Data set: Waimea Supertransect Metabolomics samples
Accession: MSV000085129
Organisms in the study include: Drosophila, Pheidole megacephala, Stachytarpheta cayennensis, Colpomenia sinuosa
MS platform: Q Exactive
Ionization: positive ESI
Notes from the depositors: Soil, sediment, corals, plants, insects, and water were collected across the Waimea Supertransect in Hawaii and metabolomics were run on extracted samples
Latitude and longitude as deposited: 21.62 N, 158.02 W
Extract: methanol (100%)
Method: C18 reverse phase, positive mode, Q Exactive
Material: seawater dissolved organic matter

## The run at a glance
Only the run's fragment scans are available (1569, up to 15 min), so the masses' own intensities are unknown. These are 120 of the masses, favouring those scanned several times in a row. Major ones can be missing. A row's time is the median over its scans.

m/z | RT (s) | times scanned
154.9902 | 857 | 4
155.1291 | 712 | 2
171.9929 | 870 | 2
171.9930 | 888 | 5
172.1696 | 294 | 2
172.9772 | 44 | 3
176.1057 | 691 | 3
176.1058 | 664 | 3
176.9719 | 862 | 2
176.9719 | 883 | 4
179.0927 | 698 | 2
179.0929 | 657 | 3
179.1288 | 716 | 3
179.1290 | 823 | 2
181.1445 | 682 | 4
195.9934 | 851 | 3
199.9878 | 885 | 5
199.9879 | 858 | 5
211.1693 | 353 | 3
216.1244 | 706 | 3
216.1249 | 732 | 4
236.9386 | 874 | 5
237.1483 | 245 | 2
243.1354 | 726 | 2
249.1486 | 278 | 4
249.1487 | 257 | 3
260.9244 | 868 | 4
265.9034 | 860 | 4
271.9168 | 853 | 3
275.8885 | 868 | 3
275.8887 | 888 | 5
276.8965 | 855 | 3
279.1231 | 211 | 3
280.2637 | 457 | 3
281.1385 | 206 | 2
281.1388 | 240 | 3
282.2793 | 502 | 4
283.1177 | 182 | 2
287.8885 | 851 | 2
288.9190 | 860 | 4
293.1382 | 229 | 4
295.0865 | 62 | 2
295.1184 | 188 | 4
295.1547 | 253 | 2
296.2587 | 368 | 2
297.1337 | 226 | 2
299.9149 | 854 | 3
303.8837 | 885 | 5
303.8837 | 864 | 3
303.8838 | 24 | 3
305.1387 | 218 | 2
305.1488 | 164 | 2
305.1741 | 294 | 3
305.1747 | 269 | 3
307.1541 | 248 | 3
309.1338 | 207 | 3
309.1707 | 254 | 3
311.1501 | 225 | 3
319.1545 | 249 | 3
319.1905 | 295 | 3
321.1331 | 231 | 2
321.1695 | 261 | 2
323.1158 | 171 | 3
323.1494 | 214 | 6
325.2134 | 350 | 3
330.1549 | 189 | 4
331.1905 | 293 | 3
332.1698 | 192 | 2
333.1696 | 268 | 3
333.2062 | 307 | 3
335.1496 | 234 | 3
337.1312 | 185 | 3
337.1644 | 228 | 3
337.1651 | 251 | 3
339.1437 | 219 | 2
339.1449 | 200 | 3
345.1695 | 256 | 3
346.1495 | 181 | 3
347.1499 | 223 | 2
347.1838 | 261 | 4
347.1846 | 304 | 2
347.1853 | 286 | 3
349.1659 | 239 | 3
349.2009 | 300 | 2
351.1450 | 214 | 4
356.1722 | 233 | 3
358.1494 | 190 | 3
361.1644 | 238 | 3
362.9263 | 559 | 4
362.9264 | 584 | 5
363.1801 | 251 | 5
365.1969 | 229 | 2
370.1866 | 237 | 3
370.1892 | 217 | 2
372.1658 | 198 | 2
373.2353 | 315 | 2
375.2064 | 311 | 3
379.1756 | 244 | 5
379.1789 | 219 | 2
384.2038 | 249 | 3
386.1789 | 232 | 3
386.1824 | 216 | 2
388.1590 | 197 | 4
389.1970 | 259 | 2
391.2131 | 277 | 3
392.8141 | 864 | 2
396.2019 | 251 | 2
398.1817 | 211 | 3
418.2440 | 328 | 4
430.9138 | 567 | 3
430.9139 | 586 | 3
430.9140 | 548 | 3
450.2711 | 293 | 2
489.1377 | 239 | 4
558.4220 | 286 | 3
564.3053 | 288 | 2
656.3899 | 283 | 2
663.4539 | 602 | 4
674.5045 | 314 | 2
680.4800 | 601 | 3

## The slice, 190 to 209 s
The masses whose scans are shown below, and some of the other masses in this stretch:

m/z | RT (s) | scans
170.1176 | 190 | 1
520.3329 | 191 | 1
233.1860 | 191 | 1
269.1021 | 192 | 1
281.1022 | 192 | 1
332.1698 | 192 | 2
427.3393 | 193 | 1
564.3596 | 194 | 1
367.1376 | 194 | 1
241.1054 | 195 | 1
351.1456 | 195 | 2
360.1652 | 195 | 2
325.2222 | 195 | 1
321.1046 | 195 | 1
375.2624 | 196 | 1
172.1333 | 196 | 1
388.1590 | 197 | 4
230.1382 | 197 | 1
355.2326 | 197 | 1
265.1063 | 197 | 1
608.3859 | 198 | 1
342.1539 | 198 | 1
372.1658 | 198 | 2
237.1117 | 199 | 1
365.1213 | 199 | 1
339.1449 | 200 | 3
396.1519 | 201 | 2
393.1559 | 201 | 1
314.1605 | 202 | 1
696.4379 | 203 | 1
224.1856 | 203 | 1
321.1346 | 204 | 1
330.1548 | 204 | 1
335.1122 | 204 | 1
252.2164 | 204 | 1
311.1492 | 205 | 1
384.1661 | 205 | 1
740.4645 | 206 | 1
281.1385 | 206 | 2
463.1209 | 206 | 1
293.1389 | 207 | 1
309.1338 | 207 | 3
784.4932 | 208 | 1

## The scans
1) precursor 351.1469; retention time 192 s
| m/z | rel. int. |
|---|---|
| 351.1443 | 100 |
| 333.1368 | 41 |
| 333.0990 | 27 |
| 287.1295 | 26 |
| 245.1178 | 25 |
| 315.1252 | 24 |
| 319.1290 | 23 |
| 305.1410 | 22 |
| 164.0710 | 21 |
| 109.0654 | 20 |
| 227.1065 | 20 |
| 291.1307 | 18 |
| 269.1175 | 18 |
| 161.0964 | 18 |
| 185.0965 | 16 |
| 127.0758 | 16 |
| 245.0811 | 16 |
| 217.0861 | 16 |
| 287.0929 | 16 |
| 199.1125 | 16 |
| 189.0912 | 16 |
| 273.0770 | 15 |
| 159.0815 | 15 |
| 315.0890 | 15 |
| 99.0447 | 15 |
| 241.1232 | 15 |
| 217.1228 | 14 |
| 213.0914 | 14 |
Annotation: Tentative composition C18H23O7+. Estimated probability 0.78.
Assigned peaks:
351.1443 = C18H23O7+ (precursor)
315.1252 = C18H19O5+ (2 H2O lost)
305.1410 = C17H21O5+ (CH2O2 lost)
287.1295 = C17H19O4+ (CH2O2 + H2O lost)
287.0929 = C16H15O5+
273.0770 = C15H13O5+
269.1175 = C17H17O3+
245.1178 = C15H17O3+
245.0811 = C14H13O4+
241.1232 = C16H17O2+
227.1065 = C15H15O2+
217.1228 = C14H17O2+
217.0861 = C13H13O3+
213.0914 = C14H13O2+
199.1125 = C14H15O+
189.0912 = C12H13O2+
185.0965 = C13H13O+
161.0964 = C11H13O+
159.0815 = C11H11O+
127.0758 = C7H11O2+
109.0654 = C7H9O+
99.0447 = C5H7O2+

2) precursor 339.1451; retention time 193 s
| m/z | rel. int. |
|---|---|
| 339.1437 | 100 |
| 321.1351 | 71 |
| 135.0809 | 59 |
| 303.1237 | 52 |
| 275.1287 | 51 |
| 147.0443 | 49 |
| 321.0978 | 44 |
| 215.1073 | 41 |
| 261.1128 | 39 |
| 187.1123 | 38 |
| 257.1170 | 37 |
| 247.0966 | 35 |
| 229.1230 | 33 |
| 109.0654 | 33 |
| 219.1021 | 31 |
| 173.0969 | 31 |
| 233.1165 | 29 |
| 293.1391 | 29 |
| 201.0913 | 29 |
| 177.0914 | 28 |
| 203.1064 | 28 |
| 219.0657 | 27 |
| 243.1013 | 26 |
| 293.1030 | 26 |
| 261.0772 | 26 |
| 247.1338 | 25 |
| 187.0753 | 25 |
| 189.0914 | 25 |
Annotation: C17H23O7+; most likely C17H22O7 as [M+H]+. No structure assigned. Estimated probability 0.71.
Assigned peaks:
339.1437 = C17H23O7+ (precursor)
321.1351 = C17H21O6+ (H2O lost)
303.1237 = C17H19O5+ (2 H2O lost)
293.1391 = C16H21O5+ (CH2O2 lost)
293.1030 = C15H17O6+ (C2H6O lost)
275.1287 = C16H19O4+ (CH2O2 + H2O lost)
261.1128 = C15H17O4+ (C2H6O3 lost)
261.0772 = C14H13O5+
257.1170 = C16H17O3+
247.1338 = C15H19O3+ (C2H4O4 lost)
247.0966 = C14H15O4+ (C3H8O3 lost)
243.1013 = C15H15O3+
229.1230 = C15H17O2+
219.1021 = C13H15O3+
219.0657 = C12H11O4+
215.1073 = C14H15O2+
203.1064 = C13H15O2+
201.0913 = C13H13O2+
189.0914 = C12H13O2+
187.1123 = C13H15O+
187.0753 = C12H11O2+
177.0914 = C11H13O2+
173.0969 = C12H13O+
147.0443 = C9H7O2+
135.0809 = C9H11O+
109.0654 = C7H9O+

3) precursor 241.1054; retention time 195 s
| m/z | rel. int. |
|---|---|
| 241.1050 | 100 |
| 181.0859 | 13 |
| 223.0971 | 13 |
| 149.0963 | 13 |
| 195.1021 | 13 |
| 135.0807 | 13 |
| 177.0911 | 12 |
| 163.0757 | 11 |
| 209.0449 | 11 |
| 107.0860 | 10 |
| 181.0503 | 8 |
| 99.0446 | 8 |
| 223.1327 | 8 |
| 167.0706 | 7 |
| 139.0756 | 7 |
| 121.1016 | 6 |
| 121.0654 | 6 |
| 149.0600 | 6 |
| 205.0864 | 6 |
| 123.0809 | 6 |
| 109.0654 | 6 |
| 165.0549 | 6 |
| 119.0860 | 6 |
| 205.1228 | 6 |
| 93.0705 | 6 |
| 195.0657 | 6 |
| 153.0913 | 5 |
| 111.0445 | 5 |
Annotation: Precursor loses C2H4O2 to 181.0859, CH2O2 + H2O to 177.0911. Small ions: 99.0446 C5H7O2+. Formula: undetermined. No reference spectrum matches.

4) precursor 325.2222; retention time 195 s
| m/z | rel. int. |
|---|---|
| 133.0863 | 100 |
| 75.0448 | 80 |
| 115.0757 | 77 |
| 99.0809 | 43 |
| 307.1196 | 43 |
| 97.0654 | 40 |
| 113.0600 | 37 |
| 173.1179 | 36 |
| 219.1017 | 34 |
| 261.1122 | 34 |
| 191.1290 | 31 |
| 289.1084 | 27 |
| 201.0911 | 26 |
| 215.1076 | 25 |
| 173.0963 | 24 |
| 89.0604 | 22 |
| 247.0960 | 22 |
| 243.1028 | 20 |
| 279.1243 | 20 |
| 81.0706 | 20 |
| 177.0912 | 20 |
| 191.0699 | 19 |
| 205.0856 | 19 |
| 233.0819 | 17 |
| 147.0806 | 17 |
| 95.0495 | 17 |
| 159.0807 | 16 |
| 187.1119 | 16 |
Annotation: C15H33O7+; most likely C15H32O7 as [M+H]+. No structure assigned. Estimated probability 0.94.
Assigned peaks:
191.1290 = C9H19O4+
177.0912 = C11H13O2+
173.1179 = C9H17O3+
173.0963 = C12H13O+
159.0807 = C11H11O+
147.0806 = C10H11O+
133.0863 = C6H13O3+
115.0757 = C6H11O2+
113.0600 = C6H9O2+
99.0809 = C6H11O+
97.0654 = C6H9O+
95.0495 = C6H7O+
89.0604 = C4H9O2+
81.0706 = C6H9+
75.0448 = C3H7O2+

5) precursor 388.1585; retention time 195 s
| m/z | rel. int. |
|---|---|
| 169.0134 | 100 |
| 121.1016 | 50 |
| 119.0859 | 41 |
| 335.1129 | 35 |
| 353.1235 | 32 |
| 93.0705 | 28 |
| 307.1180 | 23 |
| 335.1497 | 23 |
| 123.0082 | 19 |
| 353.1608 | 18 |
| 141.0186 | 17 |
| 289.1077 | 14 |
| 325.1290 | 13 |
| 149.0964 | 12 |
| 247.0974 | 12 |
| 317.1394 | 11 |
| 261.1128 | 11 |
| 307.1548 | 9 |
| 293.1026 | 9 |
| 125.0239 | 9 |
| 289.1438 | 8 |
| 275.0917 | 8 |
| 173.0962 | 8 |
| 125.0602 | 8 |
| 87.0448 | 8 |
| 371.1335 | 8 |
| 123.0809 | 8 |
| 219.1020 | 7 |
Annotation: Likely metal adduct ion. Estimated probability 0.63.

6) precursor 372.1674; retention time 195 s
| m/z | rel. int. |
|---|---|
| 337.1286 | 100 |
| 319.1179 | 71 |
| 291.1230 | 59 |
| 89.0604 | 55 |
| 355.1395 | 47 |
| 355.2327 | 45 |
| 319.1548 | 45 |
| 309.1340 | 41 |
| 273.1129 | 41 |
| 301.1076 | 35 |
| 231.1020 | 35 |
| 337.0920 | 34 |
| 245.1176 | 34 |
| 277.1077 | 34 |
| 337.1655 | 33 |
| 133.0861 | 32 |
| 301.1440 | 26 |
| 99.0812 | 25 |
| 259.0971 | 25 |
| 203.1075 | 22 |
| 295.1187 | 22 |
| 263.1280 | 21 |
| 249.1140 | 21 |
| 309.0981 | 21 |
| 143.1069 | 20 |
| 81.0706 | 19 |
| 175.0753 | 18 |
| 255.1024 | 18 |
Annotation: C17H26NO8+; most likely C17H22O8 as [M+NH4]+. No structure assigned. This scan alone may not settle the call. Estimated probability 0.88.
Assigned peaks:
355.1395 = C17H23O8+ (NH3 lost)
337.1286 = C17H21O7+ (H2O + NH3 lost)
319.1179 = C17H19O6+ (2 H2O + NH3 lost)
309.1340 = C16H21O6+ (CH5NO2 lost)
309.0981 = C15H17O7+
301.1076 = C17H17O5+
295.1187 = C15H19O6+ (C2H7NO2 lost)
291.1230 = C16H19O5+
277.1077 = C15H17O5+
273.1129 = C16H17O4+
263.1280 = C15H19O4+
259.0971 = C15H15O4+
255.1024 = C16H15O3+
249.1140 = C14H17O4+
245.1176 = C15H17O3+
231.1020 = C14H15O3+
203.1075 = C13H15O2+
175.0753 = C11H11O2+
143.1069 = C8H15O2+
133.0861 = C6H13O3+
99.0812 = C6H11O+
89.0604 = C4H9O2+
81.0706 = C6H9+

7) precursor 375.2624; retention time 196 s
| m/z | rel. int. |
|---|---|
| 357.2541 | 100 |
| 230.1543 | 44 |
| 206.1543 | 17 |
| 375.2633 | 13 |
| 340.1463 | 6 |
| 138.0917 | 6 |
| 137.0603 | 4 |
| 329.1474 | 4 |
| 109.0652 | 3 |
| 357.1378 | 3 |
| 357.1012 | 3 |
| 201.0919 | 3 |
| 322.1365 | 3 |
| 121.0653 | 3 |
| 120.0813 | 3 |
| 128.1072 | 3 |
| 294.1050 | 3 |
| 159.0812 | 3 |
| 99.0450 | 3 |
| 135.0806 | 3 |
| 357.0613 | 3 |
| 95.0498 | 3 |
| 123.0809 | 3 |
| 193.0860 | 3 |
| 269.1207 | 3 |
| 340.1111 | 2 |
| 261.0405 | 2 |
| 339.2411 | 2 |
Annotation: Precursor loses H2O to 357.2541. Candidate ion formulas, none certain: C22H35N2O3+, score 0.78. The first would be C22H34N2O3 as [M+H]+. Assuming C22H35N2O3+: fragments: 357.2541 C22H33N2O2+, 230.1543 C15H20NO+, 206.1543 C13H20NO+, 138.0917 C8H12NO+, 137.0603 C8H9O2+. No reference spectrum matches.

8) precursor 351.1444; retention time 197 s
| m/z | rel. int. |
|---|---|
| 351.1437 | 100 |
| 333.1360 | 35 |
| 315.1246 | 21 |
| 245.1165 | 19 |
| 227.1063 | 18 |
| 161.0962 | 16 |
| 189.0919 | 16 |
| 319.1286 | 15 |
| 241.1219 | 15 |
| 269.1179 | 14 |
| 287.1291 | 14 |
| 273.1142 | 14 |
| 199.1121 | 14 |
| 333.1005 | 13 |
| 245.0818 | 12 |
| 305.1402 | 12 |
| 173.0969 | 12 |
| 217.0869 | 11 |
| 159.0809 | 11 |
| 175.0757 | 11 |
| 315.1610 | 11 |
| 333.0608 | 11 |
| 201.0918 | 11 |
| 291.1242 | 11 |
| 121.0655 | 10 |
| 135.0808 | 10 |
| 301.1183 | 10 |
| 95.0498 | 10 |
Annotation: Tentative composition C18H23O7+. Estimated probability 0.78.
Assigned peaks:
351.1437 = C18H23O7+ (precursor)
333.1360 = C18H21O6+ (H2O lost)
315.1246 = C18H19O5+ (2 H2O lost)
305.1402 = C17H21O5+ (CH2O2 lost)
291.1242 = C16H19O5+ (C2H4O2 lost)
287.1291 = C17H19O4+ (CH2O2 + H2O lost)
273.1142 = C16H17O4+ (C2H6O3 lost)
269.1179 = C17H17O3+
245.0818 = C14H13O4+
241.1219 = C16H17O2+
227.1063 = C15H15O2+
217.0869 = C13H13O3+
201.0918 = C13H13O2+
199.1121 = C14H15O+
189.0919 = C12H13O2+
175.0757 = C11H11O2+
173.0969 = C12H13O+
161.0962 = C11H13O+
159.0809 = C11H11O+
135.0808 = C9H11O+
121.0655 = C8H9O+
95.0498 = C6H7O+

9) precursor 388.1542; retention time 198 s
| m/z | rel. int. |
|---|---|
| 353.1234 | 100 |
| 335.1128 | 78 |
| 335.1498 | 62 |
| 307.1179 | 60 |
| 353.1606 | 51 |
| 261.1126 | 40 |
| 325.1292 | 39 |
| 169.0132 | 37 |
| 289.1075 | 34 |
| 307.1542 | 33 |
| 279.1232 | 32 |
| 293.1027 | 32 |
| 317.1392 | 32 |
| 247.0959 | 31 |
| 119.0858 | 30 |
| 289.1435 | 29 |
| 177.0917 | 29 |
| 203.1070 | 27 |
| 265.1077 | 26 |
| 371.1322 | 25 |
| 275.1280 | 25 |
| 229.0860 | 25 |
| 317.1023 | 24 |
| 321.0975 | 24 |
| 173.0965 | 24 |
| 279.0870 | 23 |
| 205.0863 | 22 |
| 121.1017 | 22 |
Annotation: Small ions: 121.1017 C9H13+, 119.0858 C9H11+. Formula: undetermined. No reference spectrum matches.

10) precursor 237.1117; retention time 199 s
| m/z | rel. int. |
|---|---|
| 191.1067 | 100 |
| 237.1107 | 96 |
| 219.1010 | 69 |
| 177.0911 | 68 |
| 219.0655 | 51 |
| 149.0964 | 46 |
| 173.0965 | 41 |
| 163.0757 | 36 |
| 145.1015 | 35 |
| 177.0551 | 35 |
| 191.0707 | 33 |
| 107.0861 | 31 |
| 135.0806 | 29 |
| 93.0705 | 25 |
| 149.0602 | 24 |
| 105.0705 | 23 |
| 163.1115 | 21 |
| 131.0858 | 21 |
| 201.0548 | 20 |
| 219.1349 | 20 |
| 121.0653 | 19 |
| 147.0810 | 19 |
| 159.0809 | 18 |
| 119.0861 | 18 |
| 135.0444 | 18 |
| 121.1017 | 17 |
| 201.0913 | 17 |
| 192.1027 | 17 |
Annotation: Precursor loses H2O to 219.1010, CH2O2 to 191.1067, C2H4O2 to 177.0911, CH2O2 + H2O to 173.0965. Small ions: 145.1015 C11H13+, 131.0858 C10H11+, 121.1017 C9H13+, 119.0861 C9H11+, 107.0861 C8H11+, 105.0705 C8H9+, 93.0705 C7H9+. Formula: undetermined. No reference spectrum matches.

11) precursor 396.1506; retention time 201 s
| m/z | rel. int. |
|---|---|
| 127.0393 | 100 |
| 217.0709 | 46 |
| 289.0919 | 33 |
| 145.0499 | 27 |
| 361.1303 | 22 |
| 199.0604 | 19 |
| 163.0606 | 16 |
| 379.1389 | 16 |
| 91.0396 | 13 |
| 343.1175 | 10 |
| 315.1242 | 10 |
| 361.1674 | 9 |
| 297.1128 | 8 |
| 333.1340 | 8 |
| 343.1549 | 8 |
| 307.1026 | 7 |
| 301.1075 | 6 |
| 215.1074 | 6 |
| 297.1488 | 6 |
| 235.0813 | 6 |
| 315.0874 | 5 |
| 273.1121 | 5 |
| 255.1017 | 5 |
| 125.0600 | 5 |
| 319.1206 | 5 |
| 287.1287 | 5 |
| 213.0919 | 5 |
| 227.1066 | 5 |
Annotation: C15H26NO11+; most likely C15H22O11 as [M+NH4]+. No structure assigned. Estimated probability 0.95.
Candidates for C15H22O11 [M+NH4]+, with the chance of each:
18% CC(O)C(=O)OC(C)C(=O)OC(C)C(=O)OC(C)C(=O)OC(C)C(=O)O
82% something else
Assigned peaks:
307.1026 = C12H19O9+ (C3H7NO2 lost)
289.0919 = C12H17O8+
235.0813 = C9H15O7+
217.0709 = C9H13O6+
215.1074 = C14H15O2+
213.0919 = C14H13O2+
199.0604 = C9H11O5+
163.0606 = C6H11O5+
145.0499 = C6H9O4+
127.0393 = C6H7O3+
125.0600 = C7H9O2+
91.0396 = C3H7O3+

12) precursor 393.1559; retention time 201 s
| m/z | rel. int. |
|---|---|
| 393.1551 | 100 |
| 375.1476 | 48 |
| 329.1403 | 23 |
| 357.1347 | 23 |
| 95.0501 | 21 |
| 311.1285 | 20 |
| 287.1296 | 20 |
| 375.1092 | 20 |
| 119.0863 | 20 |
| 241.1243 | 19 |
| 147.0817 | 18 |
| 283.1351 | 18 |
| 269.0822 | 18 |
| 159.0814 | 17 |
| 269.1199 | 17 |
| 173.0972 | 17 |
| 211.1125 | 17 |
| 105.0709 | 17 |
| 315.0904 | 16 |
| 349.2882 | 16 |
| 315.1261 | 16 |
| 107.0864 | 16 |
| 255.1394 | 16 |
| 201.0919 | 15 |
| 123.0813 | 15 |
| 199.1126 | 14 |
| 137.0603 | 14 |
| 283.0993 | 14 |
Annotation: C20H25O8+; most likely C20H24O8 as [M+H]+. No structure assigned. This scan alone may not settle the call. Estimated probability 0.74.
Assigned peaks:
393.1551 = C20H25O8+ (precursor)
357.1347 = C20H21O6+ (2 H2O lost)
329.1403 = C19H21O5+ (CH2O2 + H2O lost)
311.1285 = C19H19O4+
287.1296 = C17H19O4+
283.1351 = C18H19O3+
283.0993 = C17H15O4+
269.1199 = C17H17O3+
255.1394 = C17H19O2+
241.1243 = C16H17O2+
211.1125 = C15H15O+
201.0919 = C13H13O2+
199.1126 = C14H15O+
173.0972 = C12H13O+
159.0814 = C11H11O+
147.0817 = C10H11O+
137.0603 = C8H9O2+
123.0813 = C8H11O+
119.0863 = C9H11+
107.0864 = C8H11+
105.0709 = C8H9+
95.0501 = C6H7O+

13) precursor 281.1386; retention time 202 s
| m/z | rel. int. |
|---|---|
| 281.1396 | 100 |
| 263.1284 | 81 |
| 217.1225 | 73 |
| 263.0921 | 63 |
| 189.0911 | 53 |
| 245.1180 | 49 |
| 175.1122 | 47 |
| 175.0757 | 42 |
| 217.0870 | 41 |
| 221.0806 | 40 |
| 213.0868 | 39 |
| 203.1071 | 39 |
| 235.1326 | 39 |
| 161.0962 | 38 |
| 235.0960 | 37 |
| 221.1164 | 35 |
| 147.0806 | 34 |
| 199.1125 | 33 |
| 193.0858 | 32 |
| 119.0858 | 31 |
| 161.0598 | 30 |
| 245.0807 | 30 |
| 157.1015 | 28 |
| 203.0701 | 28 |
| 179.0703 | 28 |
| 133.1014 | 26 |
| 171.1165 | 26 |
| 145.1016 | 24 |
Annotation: C15H21O5+; most likely C15H20O5 as [M+H]+. No structure assigned. Estimated probability 0.87.
Assigned peaks:
281.1396 = C15H21O5+ (precursor)
263.1284 = C15H19O4+ (H2O lost)
245.1180 = C15H17O3+ (2 H2O lost)
235.1326 = C14H19O3+ (CH2O2 lost)
235.0960 = C13H15O4+ (C2H6O lost)
221.0806 = C12H13O4+ (C3H8O lost)
217.1225 = C14H17O2+ (CH2O2 + H2O lost)
217.0870 = C13H13O3+
203.1071 = C13H15O2+ (C2H6O3 lost)
203.0701 = C12H11O3+
199.1125 = C14H15O+
193.0858 = C11H13O3+ (C4H8O2 lost)
189.0911 = C12H13O2+ (C3H8O3 lost)
179.0703 = C10H11O3+
175.1122 = C12H15O+
175.0757 = C11H11O2+
161.0962 = C11H13O+
161.0598 = C10H9O2+
157.1015 = C12H13+
147.0806 = C10H11O+
145.1016 = C11H13+
133.1014 = C10H13+
119.0858 = C9H11+

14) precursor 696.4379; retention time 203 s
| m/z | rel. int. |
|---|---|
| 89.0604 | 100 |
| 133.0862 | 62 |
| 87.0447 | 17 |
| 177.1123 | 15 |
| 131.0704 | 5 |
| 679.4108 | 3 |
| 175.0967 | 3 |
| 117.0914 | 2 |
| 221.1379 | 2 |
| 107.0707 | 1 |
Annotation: [M+NH4]+ of C30H62O16, probably HO-PEG15-OH, OCCOCCOCCOCCOCCOCCOCCOCCOCCOCCOCCOCCOCCOCCOCCO. Estimated probability 0.89.
Candidates for C30H62O16 [M+NH4]+, with the chance of each:
89% HO-PEG15-OH, OCCOCCOCCOCCOCCOCCOCCOCCOCCOCCOCCOCCOCCOCCOCCO
11% something else
Assigned peaks:
177.1123 = C8H17O4+ from *CCOCCOCCOCCO
133.0862 = C6H13O3+ from *CCOCCOCCO
131.0704 = C6H11O3+
89.0604 = C4H9O2+ from *CCOCCO
87.0447 = C4H7O2+

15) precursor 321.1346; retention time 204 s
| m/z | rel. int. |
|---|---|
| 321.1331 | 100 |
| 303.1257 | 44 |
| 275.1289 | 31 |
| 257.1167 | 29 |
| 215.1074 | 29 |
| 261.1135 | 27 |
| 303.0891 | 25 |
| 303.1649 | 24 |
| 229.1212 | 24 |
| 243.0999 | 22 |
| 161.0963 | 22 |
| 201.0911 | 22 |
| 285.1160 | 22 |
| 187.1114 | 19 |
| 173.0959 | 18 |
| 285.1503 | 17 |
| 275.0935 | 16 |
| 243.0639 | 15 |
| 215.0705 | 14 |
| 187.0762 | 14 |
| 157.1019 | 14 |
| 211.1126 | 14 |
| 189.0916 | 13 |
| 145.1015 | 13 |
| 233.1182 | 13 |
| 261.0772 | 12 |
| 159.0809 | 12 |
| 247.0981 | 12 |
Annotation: Appears at about the same time as scan 2, and together they fit one molecule, C17H22O7, as [M+H]+ there and [M+H-H2O]+ here. That would make the ion C17H21O6+.
Assigned peaks:
321.1331 = C17H21O6+ (precursor)
303.1257 = C17H19O5+ (H2O lost)
275.1289 = C16H19O4+ (CH2O2 lost)
275.0935 = C15H15O5+ (C2H6O lost)
261.1135 = C15H17O4+ (C2H4O2 lost)
261.0772 = C14H13O5+ (C3H8O lost)
247.0981 = C14H15O4+ (C3H6O2 lost)
233.1182 = C14H17O3+ (C3H4O3 lost)
215.1074 = C14H15O2+
215.0705 = C13H11O3+
211.1126 = C15H15O+
201.0911 = C13H13O2+
189.0916 = C12H13O2+
187.1114 = C13H15O+
187.0762 = C12H11O2+
173.0959 = C12H13O+
161.0963 = C11H13O+
159.0809 = C11H11O+
157.1019 = C12H13+
145.1015 = C11H13+

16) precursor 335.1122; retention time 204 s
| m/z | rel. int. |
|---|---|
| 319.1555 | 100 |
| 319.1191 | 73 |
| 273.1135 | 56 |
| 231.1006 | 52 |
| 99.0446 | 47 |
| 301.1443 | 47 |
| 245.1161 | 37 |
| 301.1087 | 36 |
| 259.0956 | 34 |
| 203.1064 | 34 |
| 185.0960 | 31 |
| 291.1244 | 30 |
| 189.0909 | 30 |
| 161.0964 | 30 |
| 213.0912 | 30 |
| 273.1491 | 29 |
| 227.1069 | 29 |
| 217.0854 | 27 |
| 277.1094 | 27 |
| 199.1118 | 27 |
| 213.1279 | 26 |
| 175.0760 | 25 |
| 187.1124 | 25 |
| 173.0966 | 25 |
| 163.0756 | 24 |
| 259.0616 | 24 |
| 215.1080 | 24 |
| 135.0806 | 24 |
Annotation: Precursor loses CO2 to 291.1244. Small ions: 99.0446 C5H7O2+. Formula: undetermined. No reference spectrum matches.

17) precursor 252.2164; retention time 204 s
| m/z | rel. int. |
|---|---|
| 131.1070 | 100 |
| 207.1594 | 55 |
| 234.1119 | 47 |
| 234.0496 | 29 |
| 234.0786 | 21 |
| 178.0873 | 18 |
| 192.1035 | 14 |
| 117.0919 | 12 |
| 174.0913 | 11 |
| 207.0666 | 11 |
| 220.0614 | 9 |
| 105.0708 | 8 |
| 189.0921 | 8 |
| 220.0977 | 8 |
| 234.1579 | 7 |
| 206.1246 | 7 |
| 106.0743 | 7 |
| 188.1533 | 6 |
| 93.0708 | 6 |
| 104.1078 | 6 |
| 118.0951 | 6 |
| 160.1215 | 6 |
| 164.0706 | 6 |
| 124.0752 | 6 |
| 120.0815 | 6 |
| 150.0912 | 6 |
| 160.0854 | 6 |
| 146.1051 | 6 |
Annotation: C12H30NO4+; most likely C12H26O4 as [M+NH4]+. No structure assigned. Estimated probability 0.75. Likely class: Organooxygen compounds. This scan alone may not settle the call.
Assigned peaks:
207.1594 = C10H23O4+ (C2H7N lost)
131.1070 = C7H15O2+
117.0919 = C6H13O2+
105.0708 = C8H9+
93.0708 = C7H9+

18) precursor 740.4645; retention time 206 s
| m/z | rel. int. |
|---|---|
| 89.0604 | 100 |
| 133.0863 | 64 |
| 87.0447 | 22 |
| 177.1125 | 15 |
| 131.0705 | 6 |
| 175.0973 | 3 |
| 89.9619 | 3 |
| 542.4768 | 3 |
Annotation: [M+NH4]+ of C32H66O17, probably HO-PEG16-OH, OCCOCCOCCOCCOCCOCCOCCOCCOCCOCCOCCOCCOCCOCCOCCOCCO. Estimated probability 0.84. Likely class: Organooxygen compounds.
Candidates for C32H66O17 [M+NH4]+, with the chance of each:
84% HO-PEG16-OH, OCCOCCOCCOCCOCCOCCOCCOCCOCCOCCOCCOCCOCCOCCOCCOCCO
16% something else
Assigned peaks:
177.1125 = C8H17O4+ from *CCOCCOCCOCCO
133.0863 = C6H13O3+ from *CCOCCOCCO
131.0705 = C6H11O3+
89.0604 = C4H9O2+ from *CCOCCO
87.0447 = C4H7O2+

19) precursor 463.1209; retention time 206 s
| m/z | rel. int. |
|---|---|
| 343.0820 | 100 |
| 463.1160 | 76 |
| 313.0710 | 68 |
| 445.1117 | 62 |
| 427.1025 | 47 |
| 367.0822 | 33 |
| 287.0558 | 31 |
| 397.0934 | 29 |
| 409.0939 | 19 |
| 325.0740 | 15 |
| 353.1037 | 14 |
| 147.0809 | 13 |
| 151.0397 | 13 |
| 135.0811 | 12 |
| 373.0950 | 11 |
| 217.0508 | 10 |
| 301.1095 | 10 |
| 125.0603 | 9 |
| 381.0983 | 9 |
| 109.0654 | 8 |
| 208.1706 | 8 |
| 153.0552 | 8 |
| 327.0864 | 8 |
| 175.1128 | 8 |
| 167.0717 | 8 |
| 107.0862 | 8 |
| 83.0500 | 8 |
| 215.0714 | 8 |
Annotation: Precursor loses H2O to 445.1117, 2 H2O to 427.1025. Small ions: 167.0717 C9H11O3+, 125.0603 C7H9O2+, 109.0654 C7H9O+, 107.0862 C8H11+, 83.0500 C5H7O+. Formula: undetermined. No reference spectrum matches.

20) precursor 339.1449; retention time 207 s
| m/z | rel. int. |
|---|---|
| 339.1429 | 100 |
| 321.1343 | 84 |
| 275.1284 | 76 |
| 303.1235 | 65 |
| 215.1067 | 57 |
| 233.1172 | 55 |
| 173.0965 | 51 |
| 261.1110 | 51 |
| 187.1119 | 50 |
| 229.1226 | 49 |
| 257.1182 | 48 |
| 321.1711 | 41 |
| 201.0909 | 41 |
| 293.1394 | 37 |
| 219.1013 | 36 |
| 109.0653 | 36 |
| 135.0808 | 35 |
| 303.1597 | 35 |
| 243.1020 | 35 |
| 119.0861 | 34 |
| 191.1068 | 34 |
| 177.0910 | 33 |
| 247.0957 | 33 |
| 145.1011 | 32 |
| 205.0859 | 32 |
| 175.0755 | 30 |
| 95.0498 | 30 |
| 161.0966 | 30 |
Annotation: Tentative composition C17H23O7+. Estimated probability 0.88.
Assigned peaks:
339.1429 = C17H23O7+ (precursor)
321.1343 = C17H21O6+ (H2O lost)
303.1235 = C17H19O5+ (2 H2O lost)
293.1394 = C16H21O5+ (CH2O2 lost)
275.1284 = C16H19O4+ (CH2O2 + H2O lost)
257.1182 = C16H17O3+
243.1020 = C15H15O3+
233.1172 = C14H17O3+
229.1226 = C15H17O2+
219.1013 = C13H15O3+
215.1067 = C14H15O2+
205.0859 = C12H13O3+
201.0909 = C13H13O2+
191.1068 = C12H15O2+
187.1119 = C13H15O+
177.0910 = C11H13O2+
175.0755 = C11H11O2+
173.0965 = C12H13O+
161.0966 = C11H13O+
145.1011 = C11H13+
135.0808 = C9H11O+
119.0861 = C9H11+
109.0653 = C7H9O+
95.0498 = C6H7O+

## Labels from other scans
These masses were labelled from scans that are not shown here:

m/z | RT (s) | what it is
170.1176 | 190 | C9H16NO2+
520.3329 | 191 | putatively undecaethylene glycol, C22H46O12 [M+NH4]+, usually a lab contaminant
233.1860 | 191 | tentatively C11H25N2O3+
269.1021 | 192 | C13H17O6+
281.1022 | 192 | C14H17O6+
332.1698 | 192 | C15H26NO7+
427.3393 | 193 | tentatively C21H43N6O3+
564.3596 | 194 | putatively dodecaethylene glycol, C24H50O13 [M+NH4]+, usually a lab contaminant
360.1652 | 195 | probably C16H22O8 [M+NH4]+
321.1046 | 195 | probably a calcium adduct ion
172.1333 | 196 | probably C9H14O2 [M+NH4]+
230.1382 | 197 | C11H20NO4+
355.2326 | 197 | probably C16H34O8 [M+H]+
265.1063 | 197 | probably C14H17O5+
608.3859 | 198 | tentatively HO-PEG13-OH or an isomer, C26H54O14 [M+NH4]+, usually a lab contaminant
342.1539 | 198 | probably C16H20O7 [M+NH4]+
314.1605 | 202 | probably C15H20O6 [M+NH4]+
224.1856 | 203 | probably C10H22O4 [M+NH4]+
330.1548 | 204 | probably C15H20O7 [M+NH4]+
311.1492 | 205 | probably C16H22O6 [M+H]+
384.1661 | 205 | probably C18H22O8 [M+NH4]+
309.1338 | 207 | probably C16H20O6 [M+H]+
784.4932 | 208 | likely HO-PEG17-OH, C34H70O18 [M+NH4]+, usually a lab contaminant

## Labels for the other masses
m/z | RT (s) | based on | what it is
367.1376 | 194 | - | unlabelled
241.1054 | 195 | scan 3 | unlabelled
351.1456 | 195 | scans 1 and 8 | tentatively C18H23O7+
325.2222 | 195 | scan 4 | probably C15H32O7 [M+H]+
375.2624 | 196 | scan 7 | unlabelled
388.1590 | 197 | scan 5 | probably a metal adduct ion
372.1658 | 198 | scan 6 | probably C17H22O8 [M+NH4]+
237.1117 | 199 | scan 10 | unlabelled
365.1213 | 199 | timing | probably [M+Na]+ of the molecule that gives 360.1652 (C16H22O8)
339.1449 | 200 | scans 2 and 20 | probably C17H22O7 [M+H]+
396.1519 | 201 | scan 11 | probably C15H22O11 [M+NH4]+
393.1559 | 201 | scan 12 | probably C20H24O8 [M+H]+
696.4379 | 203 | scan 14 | likely HO-PEG15-OH, C30H62O16 [M+NH4]+, usually a lab contaminant
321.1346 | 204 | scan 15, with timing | probably [M+H-H2O]+ of the molecule that gives 339.1449 (C17H22O7)
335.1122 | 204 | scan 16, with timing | probably [M+Na]+ of the molecule that gives 330.1548 (C15H20O7)
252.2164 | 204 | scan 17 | probably C12H26O4 [M+NH4]+
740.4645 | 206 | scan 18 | likely HO-PEG16-OH, C32H66O17 [M+NH4]+, usually a lab contaminant
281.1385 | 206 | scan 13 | probably C15H20O5 [M+H]+
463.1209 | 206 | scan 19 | unlabelled
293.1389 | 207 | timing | probably [M+H-H2O]+ of the molecule that gives 311.1492 (C16H22O6)

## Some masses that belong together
- At 195 s, 2 masses probably come from one molecule, C16H22O8: 360.1652 [M+NH4]+ and 365.1213 [M+Na]+.
- At 200 s, 2 masses probably come from one molecule, C17H22O7: 339.1449 [M+H]+ and 321.1346 [M+H-H2O]+.
- At 204 s, 2 masses probably come from one molecule, C15H20O7: 330.1548 [M+NH4]+ and 335.1122 [M+Na]+.
- At 205 s, 2 masses probably come from one molecule, C16H22O6: 311.1492 [M+H]+ and 293.1389 [M+H-H2O]+.